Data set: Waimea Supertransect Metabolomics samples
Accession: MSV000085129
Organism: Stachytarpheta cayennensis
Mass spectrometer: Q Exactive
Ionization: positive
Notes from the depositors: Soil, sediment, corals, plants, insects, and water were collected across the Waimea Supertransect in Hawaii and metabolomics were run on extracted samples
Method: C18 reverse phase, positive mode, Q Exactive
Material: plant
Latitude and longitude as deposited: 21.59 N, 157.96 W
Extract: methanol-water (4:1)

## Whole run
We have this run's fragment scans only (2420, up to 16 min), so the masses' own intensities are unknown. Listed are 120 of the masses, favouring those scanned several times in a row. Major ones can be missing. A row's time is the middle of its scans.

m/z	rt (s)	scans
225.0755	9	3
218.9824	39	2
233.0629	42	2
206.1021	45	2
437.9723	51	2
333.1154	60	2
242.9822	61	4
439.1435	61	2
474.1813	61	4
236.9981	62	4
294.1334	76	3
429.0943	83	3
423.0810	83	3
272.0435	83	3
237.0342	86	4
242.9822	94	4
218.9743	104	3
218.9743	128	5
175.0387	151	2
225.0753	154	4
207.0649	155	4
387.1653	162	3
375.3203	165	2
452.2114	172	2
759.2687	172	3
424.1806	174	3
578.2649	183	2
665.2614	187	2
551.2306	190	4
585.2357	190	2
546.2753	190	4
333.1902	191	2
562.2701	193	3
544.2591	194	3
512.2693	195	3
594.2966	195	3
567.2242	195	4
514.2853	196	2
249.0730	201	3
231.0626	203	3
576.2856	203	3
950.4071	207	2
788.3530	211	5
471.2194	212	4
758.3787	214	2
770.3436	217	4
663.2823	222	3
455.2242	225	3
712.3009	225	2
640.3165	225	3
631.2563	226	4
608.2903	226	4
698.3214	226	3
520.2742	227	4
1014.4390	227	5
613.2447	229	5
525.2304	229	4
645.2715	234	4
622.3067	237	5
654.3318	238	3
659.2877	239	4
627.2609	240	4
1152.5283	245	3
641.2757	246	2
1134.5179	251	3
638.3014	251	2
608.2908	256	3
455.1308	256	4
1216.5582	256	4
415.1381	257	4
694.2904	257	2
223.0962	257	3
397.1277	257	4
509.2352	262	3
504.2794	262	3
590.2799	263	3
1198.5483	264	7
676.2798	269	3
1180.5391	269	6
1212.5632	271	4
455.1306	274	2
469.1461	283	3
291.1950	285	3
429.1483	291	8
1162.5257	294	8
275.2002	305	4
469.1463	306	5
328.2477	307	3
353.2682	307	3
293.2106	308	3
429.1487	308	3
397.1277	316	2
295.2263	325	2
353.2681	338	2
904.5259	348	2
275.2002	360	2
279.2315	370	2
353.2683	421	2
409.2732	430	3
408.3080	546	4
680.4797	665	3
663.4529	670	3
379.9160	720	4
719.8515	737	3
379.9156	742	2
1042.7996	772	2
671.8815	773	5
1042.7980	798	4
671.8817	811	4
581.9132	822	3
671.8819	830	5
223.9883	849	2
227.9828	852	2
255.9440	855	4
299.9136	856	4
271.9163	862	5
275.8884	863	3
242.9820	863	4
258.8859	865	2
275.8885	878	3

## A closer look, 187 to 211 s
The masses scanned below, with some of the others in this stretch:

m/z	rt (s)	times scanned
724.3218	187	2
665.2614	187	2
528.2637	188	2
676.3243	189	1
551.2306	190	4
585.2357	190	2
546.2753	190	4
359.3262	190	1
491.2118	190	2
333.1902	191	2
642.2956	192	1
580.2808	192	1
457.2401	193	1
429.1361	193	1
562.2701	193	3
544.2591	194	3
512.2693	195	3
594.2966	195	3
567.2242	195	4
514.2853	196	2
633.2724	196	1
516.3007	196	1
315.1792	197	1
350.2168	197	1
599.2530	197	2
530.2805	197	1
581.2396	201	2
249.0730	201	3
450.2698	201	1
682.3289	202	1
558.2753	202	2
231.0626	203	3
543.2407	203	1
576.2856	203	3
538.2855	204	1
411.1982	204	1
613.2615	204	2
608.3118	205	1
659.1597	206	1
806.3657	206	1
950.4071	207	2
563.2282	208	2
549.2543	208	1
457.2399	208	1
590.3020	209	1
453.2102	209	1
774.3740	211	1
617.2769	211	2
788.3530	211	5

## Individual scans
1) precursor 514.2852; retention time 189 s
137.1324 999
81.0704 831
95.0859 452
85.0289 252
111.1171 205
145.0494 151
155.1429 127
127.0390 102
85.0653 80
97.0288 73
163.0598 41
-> Ion C22H44NO12+, likely [M+NH4]+ of C22H40O12; structure open.
Fragment ions: 81.0704: C6H9+; 85.0289: C4H5O2+; 85.0653: C5H9O+; 95.0859: C7H11+; 97.0288: C5H5O2+; 111.1171: C8H15+; 127.0390: C6H7O3+; 137.1324: C10H17+; 145.0494: C6H9O4+; 155.1429: C10H19O+; 163.0598: C6H11O5+

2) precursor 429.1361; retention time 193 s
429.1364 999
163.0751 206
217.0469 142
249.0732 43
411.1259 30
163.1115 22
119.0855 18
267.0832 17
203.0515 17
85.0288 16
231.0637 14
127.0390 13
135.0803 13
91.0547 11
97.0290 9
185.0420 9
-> Ion C17H26NaO11+, likely [M+Na]+ of C17H26O11; structure open. Class: Prenol lipids.
Structure candidates for C17H26O11 [M+Na]+, most likely first: Ipolamiide, COC(=O)C1=COC(OC2OC(CO)C(O)C(O)C2O)C2C(C)(O)CCC12O: 0.07; Shanzhiside methyl ester, COC(=O)C1=COC(OC2OC(CO)C(O)C(O)C2O)C2C1C(O)CC2(C)O: 0.04; none of these: 0.89
Fragment ions: 85.0288: C4H5O2+; 91.0547: C7H7+; 97.0290: C5H5O2+; 119.0855: C9H11+; 127.0390: C6H7O3+; 135.0803: C9H11O+; 163.0751: C10H11O2+; 163.1115: C11H15O+; 185.0420: C6H10NaO5+; 217.0469: C10H10NaO4+; 231.0637: C11H12NaO4+; 249.0732: C11H14NaO5+; 267.0832: C11H16NaO6+; 411.1259: C17H24NaO10+; 429.1364: precursor

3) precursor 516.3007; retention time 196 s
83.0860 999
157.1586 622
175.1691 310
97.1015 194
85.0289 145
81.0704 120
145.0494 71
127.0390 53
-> Ion C22H46NO12+, likely [M+NH4]+ of C22H42O12; structure open. Class: Fatty Acyls.
Fragment ions: 81.0704: C6H9+; 83.0860: C6H11+; 85.0289: C4H5O2+; 97.1015: C7H13+; 127.0390: C6H7O3+; 145.0494: C6H9O4+; 157.1586: C10H21O+; 175.1691: C10H23O2+

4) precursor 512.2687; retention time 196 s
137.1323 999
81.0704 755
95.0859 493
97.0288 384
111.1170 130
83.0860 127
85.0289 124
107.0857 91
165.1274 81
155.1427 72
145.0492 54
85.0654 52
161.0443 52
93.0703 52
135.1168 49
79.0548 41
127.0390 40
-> Ion C22H42NO12+, likely [M+NH4]+ of C22H38O12; structure open. Class: Fatty Acyls.
Fragment ions: 79.0548: C6H7+; 81.0704: C6H9+; 83.0860: C6H11+; 85.0289: C4H5O2+; 85.0654: C5H9O+; 93.0703: C7H9+; 95.0859: C7H11+; 97.0288: C5H5O2+; 107.0857: C8H11+; 111.1170: C8H15+; 127.0390: C6H7O3+; 135.1168: C10H15+; 137.1323: C10H17+; 145.0492: C6H9O4+; 155.1427: C10H19O+; 161.0443: C6H9O5+; 165.1274: C11H17O+

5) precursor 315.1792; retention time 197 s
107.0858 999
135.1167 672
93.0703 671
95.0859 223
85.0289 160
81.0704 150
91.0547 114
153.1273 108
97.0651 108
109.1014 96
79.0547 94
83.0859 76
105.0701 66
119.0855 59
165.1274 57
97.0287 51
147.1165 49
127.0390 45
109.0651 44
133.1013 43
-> Ion formula C16H27O6+; adduct and structure open.
Fragment ions: 79.0547: C6H7+; 81.0704: C6H9+; 83.0859: C6H11+; 85.0289: C4H5O2+; 91.0547: C7H7+; 93.0703: C7H9+; 95.0859: C7H11+; 97.0287: C5H5O2+; 97.0651: C6H9O+; 105.0701: C8H9+; 107.0858: C8H11+; 109.0651: C7H9O+; 109.1014: C8H13+; 119.0855: C9H11+; 127.0390: C6H7O3+; 133.1013: C10H13+; 135.1167: C10H15+; 147.1165: C11H15+; 153.1273: C10H17O+; 165.1274: C11H17O+

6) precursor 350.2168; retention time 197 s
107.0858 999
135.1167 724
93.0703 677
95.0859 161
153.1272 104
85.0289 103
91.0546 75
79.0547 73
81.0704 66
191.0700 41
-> Ion C16H32NO7+, likely [M+NH4]+ of C16H28O7; structure open.
Structure candidates for C16H28O7 [M+NH4]+, most likely first: CC(C)C1(OC2OC(CO)C(O)C(O)C2O)CC=C(CO)CC1: 0.05; CC(C)=CCC(O)C(C)=CCOC1OC(CO)C(O)C(O)C1O: 0.05; none of these: 0.90
Fragment ions: 79.0547: C6H7+; 81.0704: C6H9+; 85.0289: C4H5O2+; 91.0546: C7H7+; 93.0703: C7H9+; 95.0859: C7H11+; 107.0858: C8H11+; 135.1167: C10H15+; 153.1272: C10H17O+; 191.0700: C11H11O3+

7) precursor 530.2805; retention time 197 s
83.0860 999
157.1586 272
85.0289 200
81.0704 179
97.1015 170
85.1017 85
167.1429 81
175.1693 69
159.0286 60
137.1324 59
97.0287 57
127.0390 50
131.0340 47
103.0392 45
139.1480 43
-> Ion C22H44NO13+, likely [M+NH4]+ of C22H40O13; structure open. Class: Fatty Acyls.
Fragment ions: 81.0704: C6H9+; 83.0860: C6H11+; 85.0289: C4H5O2+; 85.1017: C6H13+; 97.0287: C5H5O2+; 97.1015: C7H13+; 103.0392: C4H7O3+; 127.0390: C6H7O3+; 131.0340: C5H7O4+; 137.1324: C10H17+; 139.1480: C10H19+; 157.1586: C10H21O+; 159.0286: C6H7O5+; 167.1429: C11H19O+; 175.1693: C10H23O2+

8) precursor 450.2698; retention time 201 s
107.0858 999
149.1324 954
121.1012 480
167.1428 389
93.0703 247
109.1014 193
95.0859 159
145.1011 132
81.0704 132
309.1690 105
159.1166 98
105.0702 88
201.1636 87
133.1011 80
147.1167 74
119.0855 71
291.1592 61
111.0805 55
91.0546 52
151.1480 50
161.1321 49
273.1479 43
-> Ion C21H40NO9+, likely [M+NH4]+ of C21H36O9; structure open. Another ion of the same compound would help confirm this.
Fragment ions: 81.0704: C6H9+; 91.0546: C7H7+; 93.0703: C7H9+; 95.0859: C7H11+; 105.0702: C8H9+; 107.0858: C8H11+; 109.1014: C8H13+; 111.0805: C7H11O+; 119.0855: C9H11+; 121.1012: C9H13+; 133.1011: C10H13+; 145.1011: C11H13+; 147.1167: C11H15+; 149.1324: C11H17+; 151.1480: C11H19+; 159.1166: C12H15+; 161.1321: C12H17+; 167.1428: C11H19O+; 201.1636: C15H21+

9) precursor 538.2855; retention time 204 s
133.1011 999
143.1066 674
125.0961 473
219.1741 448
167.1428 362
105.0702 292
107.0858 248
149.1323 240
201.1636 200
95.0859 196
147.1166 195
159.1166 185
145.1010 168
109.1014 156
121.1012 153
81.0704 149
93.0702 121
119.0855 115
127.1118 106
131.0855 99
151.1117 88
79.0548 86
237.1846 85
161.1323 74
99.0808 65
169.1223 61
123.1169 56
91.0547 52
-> Ion C24H44NO12+, likely [M+NH4]+ of C24H40O12; structure open.
Fragment ions: 79.0548: C6H7+; 81.0704: C6H9+; 91.0547: C7H7+; 93.0702: C7H9+; 95.0859: C7H11+; 99.0808: C6H11O+; 105.0702: C8H9+; 107.0858: C8H11+; 109.1014: C8H13+; 119.0855: C9H11+; 121.1012: C9H13+; 123.1169: C9H15+; 125.0961: C8H13O+; 127.1118: C8H15O+; 131.0855: C10H11+; 133.1011: C10H13+; 143.1066: C8H15O2+; 145.1010: C11H13+; 147.1166: C11H15+; 149.1323: C11H17+; 151.1117: C10H15O+; 159.1166: C12H15+; 161.1323: C12H17+; 167.1428: C11H19O+; 169.1223: C10H17O2+; 201.1636: C15H21+; 219.1741: C15H23O+; 237.1846: C15H25O2+

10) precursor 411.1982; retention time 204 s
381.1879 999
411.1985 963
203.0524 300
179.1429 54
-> Ion C19H32NaO8+, likely [M+Na]+ of C19H32O8; structure open.
Fragment ions: 179.1429: C12H19O+; 203.0524: C6H12NaO6+; 381.1879: C18H30NaO7+; 411.1985: precursor

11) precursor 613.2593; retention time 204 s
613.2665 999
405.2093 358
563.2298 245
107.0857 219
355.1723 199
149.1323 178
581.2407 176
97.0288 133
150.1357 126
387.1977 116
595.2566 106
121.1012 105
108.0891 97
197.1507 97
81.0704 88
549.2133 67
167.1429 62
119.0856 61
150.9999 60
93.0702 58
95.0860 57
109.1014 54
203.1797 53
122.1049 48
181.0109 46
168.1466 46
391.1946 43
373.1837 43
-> Fragments with one fitting formula: 167.1429 C11H19O+, 149.1323 C11H17+, 121.1012 C9H13+, 119.0856 C9H11+, 109.1014 C8H13+, 107.0857 C8H11+, 97.0288 C5H5O2+, 95.0860 C7H11+, 93.0702 C7H9+, 81.0704 C6H9+.

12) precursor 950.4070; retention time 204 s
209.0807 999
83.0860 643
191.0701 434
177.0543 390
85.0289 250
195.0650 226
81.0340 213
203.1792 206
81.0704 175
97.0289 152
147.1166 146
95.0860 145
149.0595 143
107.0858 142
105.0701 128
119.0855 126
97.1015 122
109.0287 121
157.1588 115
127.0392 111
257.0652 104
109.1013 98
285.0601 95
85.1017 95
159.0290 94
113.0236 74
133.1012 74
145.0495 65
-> Fragments with one fitting formula: 159.0290 C6H7O5+, 157.1588 C10H21O+, 147.1166 C11H15+, 145.0495 C6H9O4+, 133.1012 C10H13+, 127.0392 C6H7O3+, 119.0855 C9H11+, 113.0236 C5H5O3+, 109.1013 C8H13+, 109.0287 C6H5O2+, 107.0858 C8H11+, 105.0701 C8H9+, 97.1015 C7H13+, 97.0289 C5H5O2+, 95.0860 C7H11+, 85.1017 C6H13+, 85.0289 C4H5O2+, 83.0860 C6H11+, 81.0704 C6H9+, 81.0340 C5H5O+.

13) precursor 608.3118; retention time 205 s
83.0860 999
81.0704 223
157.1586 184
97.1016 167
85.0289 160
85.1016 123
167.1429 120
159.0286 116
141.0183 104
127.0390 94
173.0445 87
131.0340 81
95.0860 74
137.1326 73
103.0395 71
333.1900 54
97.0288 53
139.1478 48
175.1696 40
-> Fragments with one fitting formula: 173.0445 C7H9O5+, 167.1429 C11H19O+, 157.1586 C10H21O+, 141.0183 C6H5O4+, 137.1326 C10H17+, 131.0340 C5H7O4+, 127.0390 C6H7O3+, 103.0395 C4H7O3+, 97.1016 C7H13+, 97.0288 C5H5O2+, 95.0860 C7H11+, 85.1016 C6H13+, 85.0289 C4H5O2+, 83.0860 C6H11+, 81.0704 C6H9+. Candidate ion formulas, none certain: C24H50NO16+ 0.50.

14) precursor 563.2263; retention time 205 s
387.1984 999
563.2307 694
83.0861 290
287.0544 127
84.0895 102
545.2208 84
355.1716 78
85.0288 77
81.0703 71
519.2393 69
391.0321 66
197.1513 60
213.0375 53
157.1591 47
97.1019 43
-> Fragments with one fitting formula: 85.0288 C4H5O2+, 83.0861 C6H11+, 81.0703 C6H9+.

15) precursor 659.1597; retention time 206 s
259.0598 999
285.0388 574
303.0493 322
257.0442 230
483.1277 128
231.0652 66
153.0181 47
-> Level 4: C31H30O16 | [M+H]+.
Fragment ions: 153.0181: C7H5O4+; 231.0652: C13H11O4+; 257.0442: C14H9O5+; 259.0598: C14H11O5+; 285.0388: C15H9O6+; 303.0493: C15H11O7+; 483.1277: C25H23O10+

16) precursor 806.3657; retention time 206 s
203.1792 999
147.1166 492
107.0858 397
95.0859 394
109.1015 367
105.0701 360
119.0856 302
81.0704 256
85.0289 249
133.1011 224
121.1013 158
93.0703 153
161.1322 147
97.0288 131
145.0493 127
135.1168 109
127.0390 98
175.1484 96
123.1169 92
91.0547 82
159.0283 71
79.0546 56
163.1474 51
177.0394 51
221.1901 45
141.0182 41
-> Fragments with one fitting formula: 161.1322 C12H17+, 147.1166 C11H15+, 135.1168 C10H15+, 133.1011 C10H13+, 127.0390 C6H7O3+, 123.1169 C9H15+, 121.1013 C9H13+, 119.0856 C9H11+, 109.1015 C8H13+, 107.0858 C8H11+, 105.0701 C8H9+, 97.0288 C5H5O2+, 95.0859 C7H11+, 93.0703 C7H9+, 91.0547 C7H7+, 85.0289 C4H5O2+, 81.0704 C6H9+, 79.0546 C6H7+.

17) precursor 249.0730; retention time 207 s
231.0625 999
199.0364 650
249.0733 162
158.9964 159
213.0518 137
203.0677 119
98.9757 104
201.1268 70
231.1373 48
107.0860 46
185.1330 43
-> [M+Na]+ of C11H14O5; best candidate, uncertain: Genipin, COC(=O)C1=COC(O)C2C(CO)=CCC12. Class: Prenol lipids.
Structure candidates for C11H14O5 [M+Na]+, most likely first: Genipin, COC(=O)C1=COC(O)C2C(CO)=CCC12: 0.56; COC(=O)C1=C2CCC(C)=C2C(O)OC1O: 0.07; none of these: 0.37
Fragment ions: 107.0860: C8H11+; 203.0677: C10H12NaO3+; 231.0625: C11H12NaO4+; 249.0733: precursor

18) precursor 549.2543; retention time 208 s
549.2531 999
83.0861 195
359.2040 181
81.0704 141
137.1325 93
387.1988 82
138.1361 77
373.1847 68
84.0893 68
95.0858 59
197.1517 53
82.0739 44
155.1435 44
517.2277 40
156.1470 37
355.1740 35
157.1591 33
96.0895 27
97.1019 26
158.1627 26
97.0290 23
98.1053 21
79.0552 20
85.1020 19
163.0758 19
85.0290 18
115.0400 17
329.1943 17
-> Ion formula probably C25H41O13+. A better scan would help confirm this.

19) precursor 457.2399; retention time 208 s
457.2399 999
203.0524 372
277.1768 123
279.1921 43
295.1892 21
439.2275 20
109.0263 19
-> Ion C21H38NaO9+, likely [M+Na]+ of C21H38O9; structure open.
Fragment ions: 109.0263: C4H6NaO2+; 203.0524: C6H12NaO6+; 277.1768: C15H26NaO3+; 295.1892: C15H28NaO4+; 457.2399: precursor

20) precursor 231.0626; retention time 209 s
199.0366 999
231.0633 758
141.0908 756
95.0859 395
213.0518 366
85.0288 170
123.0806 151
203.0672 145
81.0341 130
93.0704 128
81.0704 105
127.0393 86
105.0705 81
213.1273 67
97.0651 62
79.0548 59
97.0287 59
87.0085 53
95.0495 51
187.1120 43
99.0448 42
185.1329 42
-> Ion formula probably C11H12NaO4+.
Fragment ions: 79.0548: C6H7+; 81.0341: C5H5O+; 81.0704: C6H9+; 85.0288: C4H5O2+; 87.0085: C3H3O3+; 93.0704: C7H9+; 95.0495: C6H7O+; 95.0859: C7H11+; 97.0287: C5H5O2+; 97.0651: C6H9O+; 99.0448: C5H7O2+; 105.0705: C8H9+; 123.0806: C8H11O+; 127.0393: C6H7O3+; 199.0366: C10H8NaO3+; 203.0672: C10H12NaO3+; 213.0518: C11H10NaO3+; 231.0633: precursor

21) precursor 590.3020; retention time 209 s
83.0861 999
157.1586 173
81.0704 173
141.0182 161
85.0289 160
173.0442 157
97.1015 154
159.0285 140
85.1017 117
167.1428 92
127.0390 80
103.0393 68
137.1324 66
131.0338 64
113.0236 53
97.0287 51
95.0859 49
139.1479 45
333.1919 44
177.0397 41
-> Fragments with one fitting formula: 167.1428 C11H19O+, 157.1586 C10H21O+, 141.0182 C6H5O4+, 137.1324 C10H17+, 131.0338 C5H7O4+, 127.0390 C6H7O3+, 113.0236 C5H5O3+, 103.0393 C4H7O3+, 97.1015 C7H13+, 97.0287 C5H5O2+, 85.1017 C6H13+, 85.0289 C4H5O2+, 83.0861 C6H11+, 81.0704 C6H9+. Candidate ion formulas, none certain: C24H48NO15+ 0.34.

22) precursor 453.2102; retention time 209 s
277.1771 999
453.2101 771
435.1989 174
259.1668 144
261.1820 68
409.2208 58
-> Ion C21H34NaO9+, likely [M+Na]+ of C21H34O9; structure open.
Fragment ions: 259.1668: C15H24NaO2+; 261.1820: C15H26NaO2+; 277.1771: C15H26NaO3+; 409.2208: C20H34NaO7+; 435.1989: C21H32NaO8+; 453.2101: precursor

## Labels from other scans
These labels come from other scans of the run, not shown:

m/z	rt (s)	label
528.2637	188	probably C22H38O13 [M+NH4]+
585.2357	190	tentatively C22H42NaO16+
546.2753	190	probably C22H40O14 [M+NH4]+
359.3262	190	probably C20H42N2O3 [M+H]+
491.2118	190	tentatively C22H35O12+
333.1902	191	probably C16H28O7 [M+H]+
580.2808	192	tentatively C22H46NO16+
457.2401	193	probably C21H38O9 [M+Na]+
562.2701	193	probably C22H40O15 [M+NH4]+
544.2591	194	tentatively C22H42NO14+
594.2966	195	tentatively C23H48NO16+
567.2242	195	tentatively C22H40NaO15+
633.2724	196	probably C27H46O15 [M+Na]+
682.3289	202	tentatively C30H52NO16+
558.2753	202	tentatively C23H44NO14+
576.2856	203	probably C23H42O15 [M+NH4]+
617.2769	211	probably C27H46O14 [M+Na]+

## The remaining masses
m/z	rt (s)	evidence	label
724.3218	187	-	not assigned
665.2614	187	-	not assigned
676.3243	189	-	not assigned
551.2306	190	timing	probably [M+Na]+ of the molecule that gives 546.2753 (C22H40O14)
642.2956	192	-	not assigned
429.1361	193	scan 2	probably C17H26O11 [M+Na]+
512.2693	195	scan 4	probably C22H38O12 [M+NH4]+
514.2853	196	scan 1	probably C22H40O12 [M+NH4]+
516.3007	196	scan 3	probably C22H42O12 [M+NH4]+
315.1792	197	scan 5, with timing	probably [M+H-H2O]+ of the molecule that gives 350.2168 (C16H28O7)
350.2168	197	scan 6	probably C16H28O7 [M+NH4]+
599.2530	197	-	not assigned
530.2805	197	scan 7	probably C22H40O13 [M+NH4]+
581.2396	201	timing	probably [M+Na]+ of the molecule that gives 576.2856 (C23H42O15)
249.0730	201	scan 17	tentatively Genipin, C11H14O5 [M+Na]+
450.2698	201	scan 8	probably C21H36O9 [M+NH4]+
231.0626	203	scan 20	tentatively C11H12NaO4+
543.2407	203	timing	probably [M+Na]+ of the molecule that gives 538.2855 (C24H40O12)
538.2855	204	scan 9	probably C24H40O12 [M+NH4]+
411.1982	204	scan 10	probably C19H32O8 [M+Na]+
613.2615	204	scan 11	not assigned
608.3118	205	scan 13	not assigned
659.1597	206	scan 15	probably C31H30O16 [M+H]+
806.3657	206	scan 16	not assigned
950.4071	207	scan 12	not assigned
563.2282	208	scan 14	not assigned
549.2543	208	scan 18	tentatively C25H41O13+
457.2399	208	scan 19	probably C21H38O9 [M+Na]+
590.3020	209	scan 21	not assigned
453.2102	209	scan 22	probably C21H34O9 [M+Na]+
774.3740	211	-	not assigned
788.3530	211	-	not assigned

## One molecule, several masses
- At 190 s, 2 masses probably come from one molecule, C22H40O14: 546.2753 [M+NH4]+ and 551.2306 [M+Na]+.
- At 197 s, 2 masses probably come from one molecule, C16H28O7: 350.2168 [M+NH4]+ and 315.1792 [M+H-H2O]+.
- At 203 s, 2 masses probably come from one molecule, C23H42O15: 576.2856 [M+NH4]+ and 581.2396 [M+Na]+.
- At 204 s, 2 masses probably come from one molecule, C24H40O12: 538.2855 [M+NH4]+ and 543.2407 [M+Na]+.